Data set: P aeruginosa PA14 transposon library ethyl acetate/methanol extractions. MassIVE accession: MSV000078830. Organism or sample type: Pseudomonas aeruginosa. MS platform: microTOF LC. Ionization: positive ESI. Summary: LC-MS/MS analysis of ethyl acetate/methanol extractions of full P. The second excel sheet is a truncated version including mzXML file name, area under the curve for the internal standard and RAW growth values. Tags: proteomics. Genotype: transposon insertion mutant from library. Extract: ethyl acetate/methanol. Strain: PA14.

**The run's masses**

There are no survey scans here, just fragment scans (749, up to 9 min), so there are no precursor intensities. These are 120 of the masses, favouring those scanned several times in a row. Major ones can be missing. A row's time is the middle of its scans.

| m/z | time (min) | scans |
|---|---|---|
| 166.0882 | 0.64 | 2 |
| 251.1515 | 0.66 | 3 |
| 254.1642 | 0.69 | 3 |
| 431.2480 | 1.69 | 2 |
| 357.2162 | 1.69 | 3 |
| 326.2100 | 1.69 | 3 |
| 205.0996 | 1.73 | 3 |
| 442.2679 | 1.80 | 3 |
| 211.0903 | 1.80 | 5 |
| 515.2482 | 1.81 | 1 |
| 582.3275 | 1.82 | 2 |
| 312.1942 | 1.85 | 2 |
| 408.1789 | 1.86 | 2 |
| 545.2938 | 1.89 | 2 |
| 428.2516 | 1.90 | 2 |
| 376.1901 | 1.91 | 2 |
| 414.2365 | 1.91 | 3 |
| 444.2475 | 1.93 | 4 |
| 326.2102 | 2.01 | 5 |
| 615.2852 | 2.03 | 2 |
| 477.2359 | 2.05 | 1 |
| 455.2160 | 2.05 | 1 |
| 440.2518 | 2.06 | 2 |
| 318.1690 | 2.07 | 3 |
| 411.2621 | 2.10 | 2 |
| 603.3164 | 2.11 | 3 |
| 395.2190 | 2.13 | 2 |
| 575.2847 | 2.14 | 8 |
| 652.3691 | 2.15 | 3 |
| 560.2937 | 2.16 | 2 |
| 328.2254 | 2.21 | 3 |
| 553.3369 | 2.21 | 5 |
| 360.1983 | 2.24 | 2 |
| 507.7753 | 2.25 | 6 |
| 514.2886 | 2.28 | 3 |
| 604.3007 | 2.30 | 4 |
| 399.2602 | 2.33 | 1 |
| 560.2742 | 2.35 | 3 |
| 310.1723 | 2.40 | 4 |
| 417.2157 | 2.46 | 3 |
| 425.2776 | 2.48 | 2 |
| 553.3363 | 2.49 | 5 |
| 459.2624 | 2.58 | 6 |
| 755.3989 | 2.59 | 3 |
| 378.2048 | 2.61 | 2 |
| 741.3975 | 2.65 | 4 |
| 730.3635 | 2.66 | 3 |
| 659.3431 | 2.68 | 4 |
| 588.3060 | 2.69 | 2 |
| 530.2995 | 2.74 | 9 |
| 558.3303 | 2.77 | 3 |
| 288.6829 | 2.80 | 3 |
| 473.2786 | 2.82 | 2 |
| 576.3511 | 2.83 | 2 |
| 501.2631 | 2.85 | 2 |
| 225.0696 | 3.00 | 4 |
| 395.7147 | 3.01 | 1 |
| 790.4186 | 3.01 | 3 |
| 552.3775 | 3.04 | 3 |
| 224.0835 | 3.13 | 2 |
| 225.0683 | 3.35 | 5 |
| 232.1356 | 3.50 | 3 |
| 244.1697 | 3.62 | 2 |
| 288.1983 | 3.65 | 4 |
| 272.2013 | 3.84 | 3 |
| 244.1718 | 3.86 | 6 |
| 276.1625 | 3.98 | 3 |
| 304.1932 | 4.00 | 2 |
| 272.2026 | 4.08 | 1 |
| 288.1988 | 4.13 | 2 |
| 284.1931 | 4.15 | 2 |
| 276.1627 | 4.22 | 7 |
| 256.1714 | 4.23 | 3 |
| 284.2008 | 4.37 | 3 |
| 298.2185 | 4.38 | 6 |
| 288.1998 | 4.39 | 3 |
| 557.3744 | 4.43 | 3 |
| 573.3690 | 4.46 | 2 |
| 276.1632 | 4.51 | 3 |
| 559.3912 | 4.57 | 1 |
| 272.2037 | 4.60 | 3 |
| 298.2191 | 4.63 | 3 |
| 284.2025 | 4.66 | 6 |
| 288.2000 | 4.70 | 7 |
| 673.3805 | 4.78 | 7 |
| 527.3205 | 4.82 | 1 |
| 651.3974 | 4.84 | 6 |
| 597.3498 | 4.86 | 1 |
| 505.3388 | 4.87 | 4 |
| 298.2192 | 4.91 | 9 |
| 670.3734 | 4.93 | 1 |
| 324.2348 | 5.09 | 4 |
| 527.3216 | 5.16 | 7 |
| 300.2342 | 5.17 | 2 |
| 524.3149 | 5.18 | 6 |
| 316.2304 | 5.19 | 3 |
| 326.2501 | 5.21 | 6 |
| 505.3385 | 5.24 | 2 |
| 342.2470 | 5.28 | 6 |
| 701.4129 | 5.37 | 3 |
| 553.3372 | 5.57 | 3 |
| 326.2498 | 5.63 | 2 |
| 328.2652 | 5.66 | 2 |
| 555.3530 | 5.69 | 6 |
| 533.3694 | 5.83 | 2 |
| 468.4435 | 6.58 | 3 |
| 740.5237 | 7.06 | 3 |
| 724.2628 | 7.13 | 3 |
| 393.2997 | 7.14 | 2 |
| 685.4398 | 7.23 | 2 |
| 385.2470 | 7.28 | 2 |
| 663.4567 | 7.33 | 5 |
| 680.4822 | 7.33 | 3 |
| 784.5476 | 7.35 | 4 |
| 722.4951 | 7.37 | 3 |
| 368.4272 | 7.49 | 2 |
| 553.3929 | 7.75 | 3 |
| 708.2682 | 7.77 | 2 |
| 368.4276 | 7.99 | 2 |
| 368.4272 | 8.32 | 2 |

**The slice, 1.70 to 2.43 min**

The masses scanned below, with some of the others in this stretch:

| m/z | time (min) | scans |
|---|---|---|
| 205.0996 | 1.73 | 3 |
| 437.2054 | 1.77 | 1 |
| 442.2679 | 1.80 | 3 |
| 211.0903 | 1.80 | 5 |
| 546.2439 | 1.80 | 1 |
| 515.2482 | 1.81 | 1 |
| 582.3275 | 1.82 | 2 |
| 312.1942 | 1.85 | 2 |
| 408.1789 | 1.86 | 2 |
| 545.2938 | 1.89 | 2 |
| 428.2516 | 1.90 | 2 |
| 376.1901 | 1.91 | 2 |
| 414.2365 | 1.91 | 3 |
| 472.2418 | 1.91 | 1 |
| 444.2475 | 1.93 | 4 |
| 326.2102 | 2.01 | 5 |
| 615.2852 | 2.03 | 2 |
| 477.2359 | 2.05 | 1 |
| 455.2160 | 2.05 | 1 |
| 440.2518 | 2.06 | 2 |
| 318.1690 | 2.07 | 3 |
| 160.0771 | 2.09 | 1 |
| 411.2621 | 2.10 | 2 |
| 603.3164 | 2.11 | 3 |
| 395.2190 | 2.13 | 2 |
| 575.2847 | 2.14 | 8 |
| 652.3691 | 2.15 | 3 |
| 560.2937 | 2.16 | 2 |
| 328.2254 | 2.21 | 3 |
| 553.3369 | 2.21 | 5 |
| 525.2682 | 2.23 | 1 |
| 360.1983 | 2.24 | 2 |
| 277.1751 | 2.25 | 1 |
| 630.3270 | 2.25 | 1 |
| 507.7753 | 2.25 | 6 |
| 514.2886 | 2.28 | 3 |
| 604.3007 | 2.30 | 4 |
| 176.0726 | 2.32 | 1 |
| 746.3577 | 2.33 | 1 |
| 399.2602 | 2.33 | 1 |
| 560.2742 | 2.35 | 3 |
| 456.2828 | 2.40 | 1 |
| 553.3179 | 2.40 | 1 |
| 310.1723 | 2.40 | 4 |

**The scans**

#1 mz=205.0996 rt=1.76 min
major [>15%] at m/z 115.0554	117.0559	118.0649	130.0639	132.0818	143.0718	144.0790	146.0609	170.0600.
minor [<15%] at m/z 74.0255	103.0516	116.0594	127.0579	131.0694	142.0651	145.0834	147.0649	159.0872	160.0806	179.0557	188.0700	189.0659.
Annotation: [M+H]+ of C11H12N2O2, probably Tryptophan, NC(Cc1c[nH]c2ccccc12)C(=O)O. Estimated probability 0.71. Likely class: Indoles and derivatives.
Peaks:
74.0255 = C2H4NO2+ loss of C9H9N
103.0516 = C3H7N2O2+ loss of C8H6
115.0554 = C9H7+ loss of C2H6N2O2
118.0649 = C8H8N+ loss of C3H5NO2
130.0639 = C9H8N+ indolylmethyl (quinolinium)
132.0818 = C9H10N+ loss of C2H3NO2
142.0651 = C10H8N+ loss of CH5NO2
144.0790 = C10H10N+ loss of CH3NO2
146.0609 = C9H8NO+ loss of C2H5NO
170.0600 = C11H8NO+ loss of H2O + NH3
188.0700 = C11H10NO2+ loss of NH3
189.0659 = C10H9N2O2+ loss of CH4
Possible structures for C11H12N2O2 [M+H]+ (probability):
Tryptophan, NC(Cc1c[nH]c2ccccc12)C(=O)O 0.71
not listed 0.29

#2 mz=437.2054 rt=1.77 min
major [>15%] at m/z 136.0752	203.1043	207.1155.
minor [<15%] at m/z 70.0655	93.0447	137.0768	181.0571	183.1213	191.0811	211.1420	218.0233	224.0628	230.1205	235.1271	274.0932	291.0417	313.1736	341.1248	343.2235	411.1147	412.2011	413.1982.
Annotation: C20H29N4O7+; most likely C20H28N4O7 as [M+H]+. No structure assigned. This scan alone may not settle the call. Estimated probability 0.90.
Peaks:
70.0655 = C4H8N+
93.0447 = C5H5N2+
136.0752 = C8H10NO+
191.0811 = C10H11N2O2+
207.1155 = C16H15+
235.1271 = C9H19N2O5+
274.0932 = C11H16NO7+ loss of C9H13N3
341.1248 = C17H17N4O4+
Possible structures for C20H28N4O7 [M+H]+ (probability):
CC(NC(=O)C(N)Cc1ccc(O)cc1)C(=O)N1CCCC1C(=O)NC(CO)C(=O)O (in silico) 0.08
CC(N)C(=O)NC(Cc1ccc(O)cc1)C(=O)N1CCCC1C(=O)NC(CO)C(=O)O (in silico) 0.05
not listed 0.87

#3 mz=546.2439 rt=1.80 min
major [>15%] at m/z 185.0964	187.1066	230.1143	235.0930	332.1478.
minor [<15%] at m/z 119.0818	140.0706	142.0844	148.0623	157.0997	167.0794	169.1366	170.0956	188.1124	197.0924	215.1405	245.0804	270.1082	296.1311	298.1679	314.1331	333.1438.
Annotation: C22H36N5O11+; most likely C22H35N5O11 as [M+H]+. No structure assigned. Estimated probability 0.91. Likely class: Polypeptides. This scan alone may not settle the call.
Peaks:
119.0818 = C4H11N2O2+
140.0706 = C7H10NO2+
157.0997 = C12H13+
170.0956 = C12H12N+
185.0964 = C13H13O+
187.1066 = C8H15N2O3+
188.1124 = C6H14N5O2+
197.0924 = C9H13N2O3+
230.1143 = C9H16N3O4+
235.0930 = C8H15N2O6+
270.1082 = C11H16N3O5+
Possible structures for C22H35N5O11 [M+H]+ (probability):
CC(C)C(NC(=O)C(N)CC(=O)O)C(=O)N1CCCC1C(=O)NC(CO)C(=O)NC(CCC(=O)O)C(=O)O (in silico) 0.19
not listed 0.81

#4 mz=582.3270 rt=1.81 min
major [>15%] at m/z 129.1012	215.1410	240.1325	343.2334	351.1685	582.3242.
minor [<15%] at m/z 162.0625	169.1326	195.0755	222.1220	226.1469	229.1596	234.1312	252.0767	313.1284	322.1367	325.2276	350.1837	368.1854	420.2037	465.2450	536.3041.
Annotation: C26H44N7O8+; most likely C26H43N7O8 as [M+H]+. No structure assigned. Estimated probability 0.92. Likely class: Polypeptides. This scan alone may not settle the call.
Peaks:
129.1012 = C6H13N2O+
169.1326 = C9H17N2O+
195.0755 = C9H11N2O3+
229.1596 = C16H21O+
252.0767 = C14H10N3O2+
325.2276 = C21H29N2O+
351.1685 = C16H23N4O5+
582.3242 = C26H44N7O8+ (precursor)
Possible structures for C26H43N7O8 [M+H]+ (probability):
CC(C)C(NC(=O)C1CCCN1C(=O)C(CCCCN)NC(=O)C(CCC(N)=O)NC(=O)C1CCC(=O)N1)C(=O)O (in silico) 0.15
not listed 0.85

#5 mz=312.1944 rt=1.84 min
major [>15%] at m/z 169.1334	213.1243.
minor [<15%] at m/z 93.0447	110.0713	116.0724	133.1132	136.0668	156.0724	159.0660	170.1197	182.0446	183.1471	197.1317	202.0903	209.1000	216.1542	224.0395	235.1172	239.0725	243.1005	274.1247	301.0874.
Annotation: Tentatively Val-pro-pro, CC(C)C(N)C(=O)N1CCCC1C(=O)N1CCCC1C(=O)O or a related isomer (C15H25N3O4, [M+H]+). Estimated probability 0.51.
Peaks:
93.0447 = C5H5N2+
110.0713 = C5H8N3+
116.0724 = C5H10NO2+ loss of C10H16N2O2
159.0660 = C7H11O4+ loss of C8H15N3
169.1334 = C9H17N2O+ loss of C6H9NO3
182.0446 = C8H8NO4+ loss of C7H18N2
213.1243 = C10H17N2O3+ loss of C5H9NO

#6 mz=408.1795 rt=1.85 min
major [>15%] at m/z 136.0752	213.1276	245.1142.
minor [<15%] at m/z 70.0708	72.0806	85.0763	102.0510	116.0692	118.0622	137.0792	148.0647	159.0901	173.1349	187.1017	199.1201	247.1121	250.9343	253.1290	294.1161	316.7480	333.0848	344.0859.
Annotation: C19H26N3O7+; most likely C19H25N3O7 as [M+H]+. No structure assigned. This scan alone may not settle the call. Estimated probability 0.85.
Peaks:
72.0806 = C4H10N+
85.0763 = C4H9N2+
116.0692 = C5H10NO2+
136.0752 = C8H10NO+
159.0901 = C10H11N2+
213.1276 = C15H17O+ loss of C4H9N3O6
245.1142 = C10H17N2O5+ loss of C9H9NO2
247.1121 = C18H15O+
253.1290 = C10H21O7+ loss of C9H5N3
Possible structures for C19H25N3O7 [M+H]+ (probability):
Tyr-Pro-Glu, NC(Cc1ccc(O)cc1)C(=O)N1CCCC1C(=O)NC(CCC(=O)O)C(=O)O 0.17
not listed 0.83

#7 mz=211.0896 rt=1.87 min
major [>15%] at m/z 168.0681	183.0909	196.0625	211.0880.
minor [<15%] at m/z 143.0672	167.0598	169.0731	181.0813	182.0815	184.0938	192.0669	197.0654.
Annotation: [M+H]+ of C13H10N2O, probably Pyocyanin, C[n+]1c2ccccc2nc2c([O-])cccc21. Estimated probability 0.90.
Peaks:
167.0598 = C11H7N2+ loss of C2H4O
183.0909 = C12H11N2+ loss of CO
211.0880 = C13H11N2O+ (precursor)
Possible structures for C13H10N2O [M+H]+ (probability):
Pyocyanin, C[n+]1c2ccccc2nc2c([O-])cccc21 0.90
not listed 0.10

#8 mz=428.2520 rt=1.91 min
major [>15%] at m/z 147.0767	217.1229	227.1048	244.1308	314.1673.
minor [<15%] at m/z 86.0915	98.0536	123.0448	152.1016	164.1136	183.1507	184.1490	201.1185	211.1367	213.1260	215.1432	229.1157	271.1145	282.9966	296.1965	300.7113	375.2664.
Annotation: C19H34N5O6+; most likely C19H33N5O6 as [M+H]+. No structure assigned. This scan alone may not settle the call. Estimated probability 0.91.
Peaks:
123.0448 = C7H7O2+
147.0767 = C5H11N2O3+
152.1016 = C4H14N3O3+
183.1507 = C10H19N2O+
215.1432 = C15H19O+
217.1229 = C14H17O2+
244.1308 = C10H18N3O4+ loss of C9H16N2O2
271.1145 = C13H19O6+ loss of C6H15N5
296.1965 = C15H26N3O3+ loss of C4H8N2O3
314.1673 = C14H24N3O5+ loss of C5H10N2O
Possible structures for C19H33N5O6 [M+H]+ (probability):
CCC(C)C(NC(=O)C(C)N)C(=O)N1CCCC1C(=O)NC(CCC(N)=O)C(=O)O (in silico) 0.12
CC(C)CC(NC(=O)C(C)N)C(=O)N1CCCC1C(=O)NC(CCC(N)=O)C(=O)O (in silico) 0.08
not listed 0.80

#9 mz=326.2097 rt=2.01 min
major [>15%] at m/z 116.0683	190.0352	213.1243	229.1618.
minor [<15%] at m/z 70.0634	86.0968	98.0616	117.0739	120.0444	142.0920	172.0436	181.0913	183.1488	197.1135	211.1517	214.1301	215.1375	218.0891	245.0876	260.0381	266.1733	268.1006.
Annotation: Ion formula probably C16H28N3O4+. Estimated probability 0.58.
Peaks:
70.0634 = C4H8N+
86.0968 = C5H12N+
98.0616 = C5H8NO+
120.0444 = C7H6NO+
183.1488 = C10H19N2O+ loss of C6H9NO3
213.1243 = C10H17N2O3+ loss of C6H11NO
215.1375 = C10H19N2O3+ loss of C6H9NO
266.1733 = C15H24NO3+ loss of CH4N2O
Possible structures for C16H27N3O4 [M+H]+ (probability):
Ile-Pro-Pro, CCC(C)C(N)C(=O)N1CCCC1C(=O)N1CCCC1C(=O)O 0.39
Leu-Pro-Pro, CC(C)CC(N)C(=O)N1CCCC1C(=O)N1CCCC1C(=O)O 0.12
not listed 0.49

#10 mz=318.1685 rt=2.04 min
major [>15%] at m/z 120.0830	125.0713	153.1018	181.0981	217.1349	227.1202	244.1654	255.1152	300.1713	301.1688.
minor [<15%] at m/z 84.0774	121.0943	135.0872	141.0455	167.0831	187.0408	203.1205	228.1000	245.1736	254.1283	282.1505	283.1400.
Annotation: Ion formula probably C18H24NO4+. This scan alone may not settle the call. Some main peaks are unassigned, so the spectrum may be mixed.

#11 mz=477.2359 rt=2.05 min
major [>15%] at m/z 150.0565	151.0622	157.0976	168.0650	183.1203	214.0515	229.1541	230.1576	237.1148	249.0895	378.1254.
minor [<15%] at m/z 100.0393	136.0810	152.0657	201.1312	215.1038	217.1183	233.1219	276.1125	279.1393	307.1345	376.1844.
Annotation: C20H37N4O7S+; most likely C20H36N4O7S as [M+H]+. No structure assigned. This scan alone may not settle the call. Estimated probability 0.80.
Peaks:
100.0393 = C4H6NO2+
151.0622 = C6H7N4O+
157.0976 = C7H13N2O2+
168.0650 = C8H10NO3+
183.1203 = C11H19S+
201.1312 = C11H21OS+
215.1038 = C9H15N2O4+
217.1183 = C9H17N2O4+
229.1541 = C11H21N2O3+
376.1844 = C19H26N3O5+
Possible structures for C20H36N4O7S [M+H]+ (probability):
CCC(C)C(NC(=O)C1CCCN1C(=O)C(CCS(C)=O)NC(=O)C(N)C(C)O)C(=O)O (in silico) 0.07
CC(C)CC(NC(=O)C1CCCN1C(=O)C(CCS(C)=O)NC(=O)C(N)C(C)O)C(=O)O (in silico) 0.03
not listed 0.90

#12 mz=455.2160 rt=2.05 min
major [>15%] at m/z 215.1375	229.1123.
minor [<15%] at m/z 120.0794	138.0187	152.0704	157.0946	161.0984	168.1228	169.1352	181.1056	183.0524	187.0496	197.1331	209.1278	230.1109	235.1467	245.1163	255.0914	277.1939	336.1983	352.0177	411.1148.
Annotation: C20H31N4O8+; most likely C20H30N4O8 as [M+H]+. No structure assigned. This scan alone may not settle the call. Estimated probability 0.86.
Peaks:
120.0794 = C8H10N+
138.0187 = C6H4NO3+
152.0704 = C8H10NO2+
169.1352 = C9H17N2O+
183.0524 = C6H7N4O3+
187.0496 = C10H7N2O2+
197.1331 = C15H17+
209.1278 = C11H17N2O2+
215.1375 = C10H19N2O3+
229.1123 = C5H17N4O6+
230.1109 = C9H16N3O4+
245.1163 = C15H17O3+
255.0914 = C6H15N4O7+
277.1939 = C16H25N2O2+ loss of C4H6N2O6
Possible structures for C20H30N4O8 [M+H]+ (probability):
CC(C)C(NC(=O)C1CCCN1C(=O)C(CCC(=O)O)NC(=O)C1CCC(=O)N1)C(=O)O (in silico) 0.13
not listed 0.87

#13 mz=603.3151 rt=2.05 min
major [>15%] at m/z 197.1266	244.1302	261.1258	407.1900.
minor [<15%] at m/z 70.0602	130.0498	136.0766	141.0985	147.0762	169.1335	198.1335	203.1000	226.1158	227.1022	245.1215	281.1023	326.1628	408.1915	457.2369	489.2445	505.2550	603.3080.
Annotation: C29H43N6O8+; most likely C29H42N6O8 as [M+H]+. No structure assigned. Estimated probability 0.74.
Peaks:
130.0498 = C5H8NO3+
136.0766 = C8H10NO+
147.0762 = C5H11N2O3+
169.1335 = C9H17N2O+
198.1335 = C8H16N5O+
226.1158 = C5H16N5O5+
244.1302 = C10H18N3O4+
603.3080 = C29H43N6O8+ (precursor)
Possible structures for C29H42N6O8 [M+H]+ (probability):
CC(C)C(N)C(=O)N1CCCC1C(=O)NC(Cc1ccc(O)cc1)C(=O)N1CCCC1C(=O)NC(CCC(N)=O)C(=O)O 0.39
CC(C)C(NC(=O)C1CCCN1)C(=O)NC(Cc1ccc(O)cc1)C(=O)NC(CCC(N)=O)C(=O)N1CCCC1C(=O)O (in silico) 0.05
not listed 0.56

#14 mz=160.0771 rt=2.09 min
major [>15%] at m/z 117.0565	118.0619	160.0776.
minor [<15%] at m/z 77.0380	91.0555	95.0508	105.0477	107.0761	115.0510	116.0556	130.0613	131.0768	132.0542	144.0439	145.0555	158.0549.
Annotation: Ion formula probably C10H10NO+. This scan alone may not settle the call.

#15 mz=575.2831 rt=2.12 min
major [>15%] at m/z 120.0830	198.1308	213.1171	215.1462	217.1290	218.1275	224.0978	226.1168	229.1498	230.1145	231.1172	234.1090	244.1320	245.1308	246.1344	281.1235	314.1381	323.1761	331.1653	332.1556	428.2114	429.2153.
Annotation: Tentatively NC(=O)CCC(NC(=O)C1CCCN1C(=O)C1CCCN1C(=O)C(N)Cc1ccccc1)C(=O)NC(CO)C(=O)O or a related isomer (C27H38N6O8, [M+H]+). Estimated probability 0.70. Likely class: Polypeptides. This scan alone may not settle the call.
Peaks:
213.1171 = C5H17N4O5+
217.1290 = C8H17N4O3+
218.1275 = C12H16N3O+
224.0978 = C5H14N5O5+
230.1145 = C9H16N3O4+
234.1090 = C8H16N3O5+
332.1556 = C12H22N5O6+

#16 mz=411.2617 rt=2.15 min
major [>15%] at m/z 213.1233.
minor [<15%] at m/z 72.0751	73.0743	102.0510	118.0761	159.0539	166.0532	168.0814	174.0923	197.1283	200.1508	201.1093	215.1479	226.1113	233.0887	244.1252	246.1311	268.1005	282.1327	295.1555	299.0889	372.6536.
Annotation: Tentatively CC(C)C(N)C(=O)NC(C(=O)N1CCCC1C(=O)N1CCCC1C(=O)O)C(C)C or a related isomer (C20H34N4O5, [M+H]+). This scan alone may not settle the call. Estimated probability 0.62.
Peaks:
73.0743 = C3H9N2+
159.0539 = C9H7N2O+
168.0814 = C12H10N+
174.0923 = C11H12NO+
197.1283 = C10H17N2O2+
213.1233 = C10H17N2O3+ loss of C10H18N2O2
215.1479 = C9H19N4O2+ loss of C11H16O3
233.0887 = C7H13N4O5+ loss of C13H22
246.1311 = C11H20NO5+ loss of C9H15N3
282.1327 = C14H20NO5+ loss of C6H15N3

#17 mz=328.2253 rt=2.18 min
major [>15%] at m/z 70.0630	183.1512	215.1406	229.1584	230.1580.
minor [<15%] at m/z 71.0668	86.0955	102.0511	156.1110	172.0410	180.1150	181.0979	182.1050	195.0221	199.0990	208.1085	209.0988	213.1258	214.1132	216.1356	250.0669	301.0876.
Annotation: Tentatively Ile-Pro-Val, CCC(C)C(N)C(=O)N1CCCC1C(=O)NC(C(=O)O)C(C)C or a related isomer (C16H29N3O4, [M+H]+). Estimated probability 0.52. Likely class: Carboxylic acids and derivatives.
Peaks:
86.0955 = C5H12N+
172.0410 = C10H6NO2+
181.0979 = C9H13N2O2+ loss of C7H17NO2
183.1512 = C10H19N2O+ loss of C6H11NO3

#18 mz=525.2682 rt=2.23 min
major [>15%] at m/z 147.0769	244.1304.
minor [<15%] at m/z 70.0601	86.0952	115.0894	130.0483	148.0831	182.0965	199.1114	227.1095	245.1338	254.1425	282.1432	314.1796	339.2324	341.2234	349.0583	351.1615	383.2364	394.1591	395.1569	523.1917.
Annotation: C23H37N6O8+; most likely C23H36N6O8 as [M+H]+. No structure assigned. Estimated probability 0.85. Likely class: Polypeptides.
Peaks:
86.0952 = C5H12N+
147.0769 = C5H11N2O3+
394.1591 = C18H24N3O7+ loss of C5H13N3O
Possible structures for C23H36N6O8 [M+H]+ (probability):
CC(C)CC(NC(=O)CNC(=O)C1CCC(=O)N1)C(=O)N1CCCC1C(=O)NC(CCC(N)=O)C(=O)O (in silico) 0.06
CCC(C)C(NC(=O)CNC(=O)C1CCC(=O)N1)C(=O)N1CCCC1C(=O)NC(CCC(N)=O)C(=O)O (in silico) 0.04
not listed 0.90

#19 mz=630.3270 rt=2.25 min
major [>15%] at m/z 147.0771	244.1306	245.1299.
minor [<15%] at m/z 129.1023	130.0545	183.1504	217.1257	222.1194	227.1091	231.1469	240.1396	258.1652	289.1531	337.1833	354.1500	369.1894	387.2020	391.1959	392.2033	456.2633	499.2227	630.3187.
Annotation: C30H44N7O8+; most likely C30H43N7O8 as [M+H]+. No structure assigned. Estimated probability 0.86. Likely class: Polypeptides. This scan alone may not settle the call.
Peaks:
129.1023 = C6H13N2O+
147.0771 = C5H11N2O3+
222.1194 = C6H16N5O4+
630.3187 = C30H44N7O8+ (precursor)
Possible structures for C30H43N7O8 [M+H]+ (probability):
NCCCCC(NC(=O)C1CCC(=O)N1)C(=O)NC(Cc1ccccc1)C(=O)N1CCCC1C(=O)NC(CCC(N)=O)C(=O)O (in silico) 0.15
not listed 0.85

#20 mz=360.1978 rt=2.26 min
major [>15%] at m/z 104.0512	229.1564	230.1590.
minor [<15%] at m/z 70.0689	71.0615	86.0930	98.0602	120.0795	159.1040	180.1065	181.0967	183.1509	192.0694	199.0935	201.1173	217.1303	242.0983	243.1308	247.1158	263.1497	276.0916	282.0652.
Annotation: C16H30N3O4S+; most likely C16H29N3O4S as [M+H]+. No structure assigned. This scan alone may not settle the call. Estimated probability 0.75.
Peaks:
71.0615 = C3H7N2+
98.0602 = C5H8NO+
120.0795 = C8H10N+
180.1065 = C7H18NO2S+ loss of C9H12N2O2
181.0967 = C9H13N2O2+ loss of C7H17NO2S
183.1509 = C10H19N2O+ loss of C6H11NO3S
192.0694 = C7H14NO3S+ loss of C9H16N2O
229.1564 = C11H21N2O3+ loss of C5H9NOS
247.1158 = C15H19OS+
Possible structures for C16H29N3O4S [M+H]+ (probability):
Met-Pro-Leu, CSCCC(N)C(=O)N1CCCC1C(=O)NC(CC(C)C)C(=O)O 0.14
Met-Pro-Ile, CCC(C)C(NC(=O)C1CCCN1C(=O)C(N)CCSC)C(=O)O 0.12
not listed 0.74

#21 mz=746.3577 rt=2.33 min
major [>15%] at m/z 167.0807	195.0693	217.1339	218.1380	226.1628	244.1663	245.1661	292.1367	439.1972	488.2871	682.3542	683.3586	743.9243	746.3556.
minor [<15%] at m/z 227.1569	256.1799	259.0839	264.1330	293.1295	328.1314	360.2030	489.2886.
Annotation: Ion formula probably C35H52N7O9S+. This scan alone may not settle the call. Estimated probability 0.65.
Peaks:
167.0807 = C8H11N2O2+
217.1339 = C13H17N2O+
244.1663 = C11H22N3O3+
256.1799 = C16H22N3+
746.3556 = C35H52N7O9S+ (precursor)
Possible structures for C35H51N7O9S [M+H]+ (probability):
CS(=O)CCC(NC(=O)C1CCC(=O)N1)C(=O)N1CCCC1C(=O)NC(Cc1ccccc1)C(=O)N1CCCC1C(=O)NC(CCCCN)C(=O)O (in silico) 0.12
not listed 0.88

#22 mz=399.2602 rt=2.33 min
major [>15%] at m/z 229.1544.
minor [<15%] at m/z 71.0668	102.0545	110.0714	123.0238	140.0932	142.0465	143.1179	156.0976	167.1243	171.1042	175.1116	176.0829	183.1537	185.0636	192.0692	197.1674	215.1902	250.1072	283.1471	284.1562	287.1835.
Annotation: C19H35N4O5+; most likely C19H34N4O5 as [M+H]+. No structure assigned. Estimated probability 0.75.
Peaks:
102.0545 = C4H8NO2+
110.0714 = C5H8N3+
143.1179 = C7H15N2O+
175.1116 = C12H15O+
176.0829 = C9H10N3O+
229.1544 = C11H21N2O3+ loss of C8H14N2O2
Possible structures for C19H34N4O5 [M+H]+ (probability):
CCC(C)C(NC(=O)C1CCCN1C(=O)C(NC(=O)C(C)N)C(C)C)C(=O)O 0.26
not listed 0.74

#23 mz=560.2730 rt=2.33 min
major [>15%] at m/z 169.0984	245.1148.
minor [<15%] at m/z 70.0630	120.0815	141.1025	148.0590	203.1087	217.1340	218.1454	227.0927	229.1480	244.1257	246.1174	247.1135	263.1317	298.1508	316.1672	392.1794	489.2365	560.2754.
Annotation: Likely CC(N)C(=O)N1CCCC1C(=O)NC(Cc1ccccc1)C(=O)N1CCCC1C(=O)NC(CCC(=O)O)C(=O)O or a close isomer (C27H37N5O8, [M+H]+). Estimated probability 0.76.
Peaks:
120.0815 = C8H10N+
141.1025 = C7H13N2O+
169.0984 = C8H13N2O2+
217.1340 = C13H17N2O+
560.2754 = C27H38N5O8+ (precursor)

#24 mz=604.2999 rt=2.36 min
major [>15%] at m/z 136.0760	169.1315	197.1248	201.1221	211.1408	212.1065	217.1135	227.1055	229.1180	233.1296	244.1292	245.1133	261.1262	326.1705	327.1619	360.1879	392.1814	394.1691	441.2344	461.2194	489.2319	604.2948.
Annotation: C29H42N5O9+; most likely C29H41N5O9 as [M+H]+. No structure assigned. Estimated probability 0.74.
Peaks:
136.0760 = C8H10NO+
197.1248 = C5H17N4O4+
201.1221 = C9H17N2O3+
211.1408 = C6H19N4O4+
212.1065 = C14H14NO+
227.1055 = C15H15O2+
229.1180 = C10H17N2O4+
233.1296 = C13H17N2O2+
244.1292 = C10H18N3O4+
245.1133 = C10H17N2O5+
489.2319 = C24H33N4O7+ loss of C5H9NO2
604.2948 = C29H42N5O9+ (precursor)
Possible structures for C29H41N5O9 [M+H]+ (probability):
beta-casochemotide-1, CC(C)C(NC(=O)C1CCCN1C(=O)C(N)Cc1ccc(O)cc1)C(=O)NC(CCC(=O)O)C(=O)N1CCCC1C(=O)O 0.39
not listed 0.61

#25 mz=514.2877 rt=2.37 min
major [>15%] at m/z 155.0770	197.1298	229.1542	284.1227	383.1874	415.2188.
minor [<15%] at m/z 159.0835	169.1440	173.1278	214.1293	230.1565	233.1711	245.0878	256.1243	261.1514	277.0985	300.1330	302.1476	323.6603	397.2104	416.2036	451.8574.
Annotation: C23H40N5O8+; most likely C23H39N5O8 as [M+H]+. No structure assigned. This scan alone may not settle the call. Estimated probability 0.76.
Peaks:
169.1440 = C8H17N4+
173.1278 = C8H17N2O2+
197.1298 = C10H17N2O2+
214.1293 = C8H16N5O2+
229.1542 = C11H21N2O3+
245.0878 = C8H13N4O5+
256.1243 = C6H18N5O6+
300.1330 = C11H18N5O5+
302.1476 = C11H20N5O5+
397.2104 = C18H29N4O6+ loss of C5H11NO2
415.2188 = C18H31N4O7+ loss of C5H9NO
416.2036 = C18H30N3O8+ loss of C5H10N2

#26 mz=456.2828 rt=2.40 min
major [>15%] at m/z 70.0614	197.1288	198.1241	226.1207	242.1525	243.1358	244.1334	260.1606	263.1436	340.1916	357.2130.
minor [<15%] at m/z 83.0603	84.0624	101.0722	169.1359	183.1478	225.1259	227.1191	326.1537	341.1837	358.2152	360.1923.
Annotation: C21H38N5O6+; most likely C21H37N5O6 as [M+H]+. No structure assigned. This scan alone may not settle the call. Estimated probability 0.72.
Peaks:
83.0603 = C4H7N2+
101.0722 = C4H9N2O+
197.1288 = C10H17N2O2+
198.1241 = C9H16N3O2+
227.1191 = C14H15N2O+
244.1334 = C15H18NO2+
260.1606 = C11H22N3O4+ loss of C10H16N2O2
357.2130 = C16H29N4O5+ loss of C5H9NO
360.1923 = C19H26N3O4+
Possible structures for C21H37N5O6 [M+H]+ (probability):
CC(C)CC(NC(=O)C(CCC(N)=O)NC(=O)C1CCCN1C(=O)C(N)C(C)C)C(=O)O (in silico) 0.11
CCC(C)C(NC(=O)C(CCC(N)=O)NC(=O)C1CCCN1C(=O)C(N)C(C)C)C(=O)O (in silico) 0.04
not listed 0.85

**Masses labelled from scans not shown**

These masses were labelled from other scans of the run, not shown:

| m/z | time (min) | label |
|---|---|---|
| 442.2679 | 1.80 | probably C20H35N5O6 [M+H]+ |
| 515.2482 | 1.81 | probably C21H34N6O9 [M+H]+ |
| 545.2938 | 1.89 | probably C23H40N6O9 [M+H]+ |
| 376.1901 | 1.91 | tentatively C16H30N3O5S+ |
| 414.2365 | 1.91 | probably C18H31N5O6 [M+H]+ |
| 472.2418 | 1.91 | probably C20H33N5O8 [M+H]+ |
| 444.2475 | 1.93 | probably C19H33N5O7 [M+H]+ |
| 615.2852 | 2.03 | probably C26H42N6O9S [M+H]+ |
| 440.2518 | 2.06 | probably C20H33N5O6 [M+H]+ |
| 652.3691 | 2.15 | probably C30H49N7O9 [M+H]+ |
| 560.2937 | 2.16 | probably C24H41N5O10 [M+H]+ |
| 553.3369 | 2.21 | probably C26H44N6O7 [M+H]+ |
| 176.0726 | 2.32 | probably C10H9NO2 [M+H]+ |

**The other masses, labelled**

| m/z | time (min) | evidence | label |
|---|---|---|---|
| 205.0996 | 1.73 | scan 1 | likely Tryptophan, C11H12N2O2 [M+H]+ |
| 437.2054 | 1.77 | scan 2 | probably C20H28N4O7 [M+H]+ |
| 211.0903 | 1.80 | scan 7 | likely Pyocyanin, C13H10N2O [M+H]+ |
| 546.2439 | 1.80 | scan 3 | probably C22H35N5O11 [M+H]+ |
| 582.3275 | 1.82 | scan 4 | probably C26H43N7O8 [M+H]+ |
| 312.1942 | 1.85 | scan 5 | tentatively Val-pro-pro or an isomer, C15H25N3O4 [M+H]+ |
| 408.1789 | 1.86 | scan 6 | probably C19H25N3O7 [M+H]+ |
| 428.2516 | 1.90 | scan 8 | probably C19H33N5O6 [M+H]+ |
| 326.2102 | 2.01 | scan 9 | tentatively C16H28N3O4+ |
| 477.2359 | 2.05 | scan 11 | probably C20H36N4O7S [M+H]+ |
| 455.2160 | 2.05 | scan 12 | probably C20H30N4O8 [M+H]+ |
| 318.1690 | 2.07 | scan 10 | tentatively C18H24NO4+ (the spectrum may be mixed) |
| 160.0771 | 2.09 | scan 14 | tentatively C10H10NO+ |
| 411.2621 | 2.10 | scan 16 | tentatively CC(C)C(N)C(=O)NC(C(=O)N1CCCC1C(=O)N1CCCC1C(=O)O)C(C)C or an isomer, C20H34N4O5 [M+H]+ |
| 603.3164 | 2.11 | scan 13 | probably C29H42N6O8 [M+H]+ |
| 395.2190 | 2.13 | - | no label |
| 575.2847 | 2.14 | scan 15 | tentatively NC(=O)CCC(NC(=O)C1CCCN1C(=O)C1CCCN1C(=O)C(N)Cc1ccccc1)C(=O)NC(CO)C(=O)O or an isomer, C27H38N6O8 [M+H]+ |
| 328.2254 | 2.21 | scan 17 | tentatively Ile-Pro-Val or an isomer, C16H29N3O4 [M+H]+ |
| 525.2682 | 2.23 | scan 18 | probably C23H36N6O8 [M+H]+ |
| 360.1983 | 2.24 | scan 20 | probably C16H29N3O4S [M+H]+ |
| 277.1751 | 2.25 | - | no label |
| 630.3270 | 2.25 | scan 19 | probably C30H43N7O8 [M+H]+ |
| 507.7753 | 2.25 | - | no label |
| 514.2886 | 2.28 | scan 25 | probably C23H39N5O8 [M+H]+ |
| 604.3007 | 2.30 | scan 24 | probably C29H41N5O9 [M+H]+ |
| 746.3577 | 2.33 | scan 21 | tentatively C35H52N7O9S+ |
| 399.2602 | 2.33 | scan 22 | probably C19H34N4O5 [M+H]+ |
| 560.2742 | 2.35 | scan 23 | likely CC(N)C(=O)N1CCCC1C(=O)NC(Cc1ccccc1)C(=O)N1CCCC1C(=O)NC(CCC(=O)O)C(=O)O or an isomer, C27H37N5O8 [M+H]+ |
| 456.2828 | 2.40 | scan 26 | probably C21H37N5O6 [M+H]+ |
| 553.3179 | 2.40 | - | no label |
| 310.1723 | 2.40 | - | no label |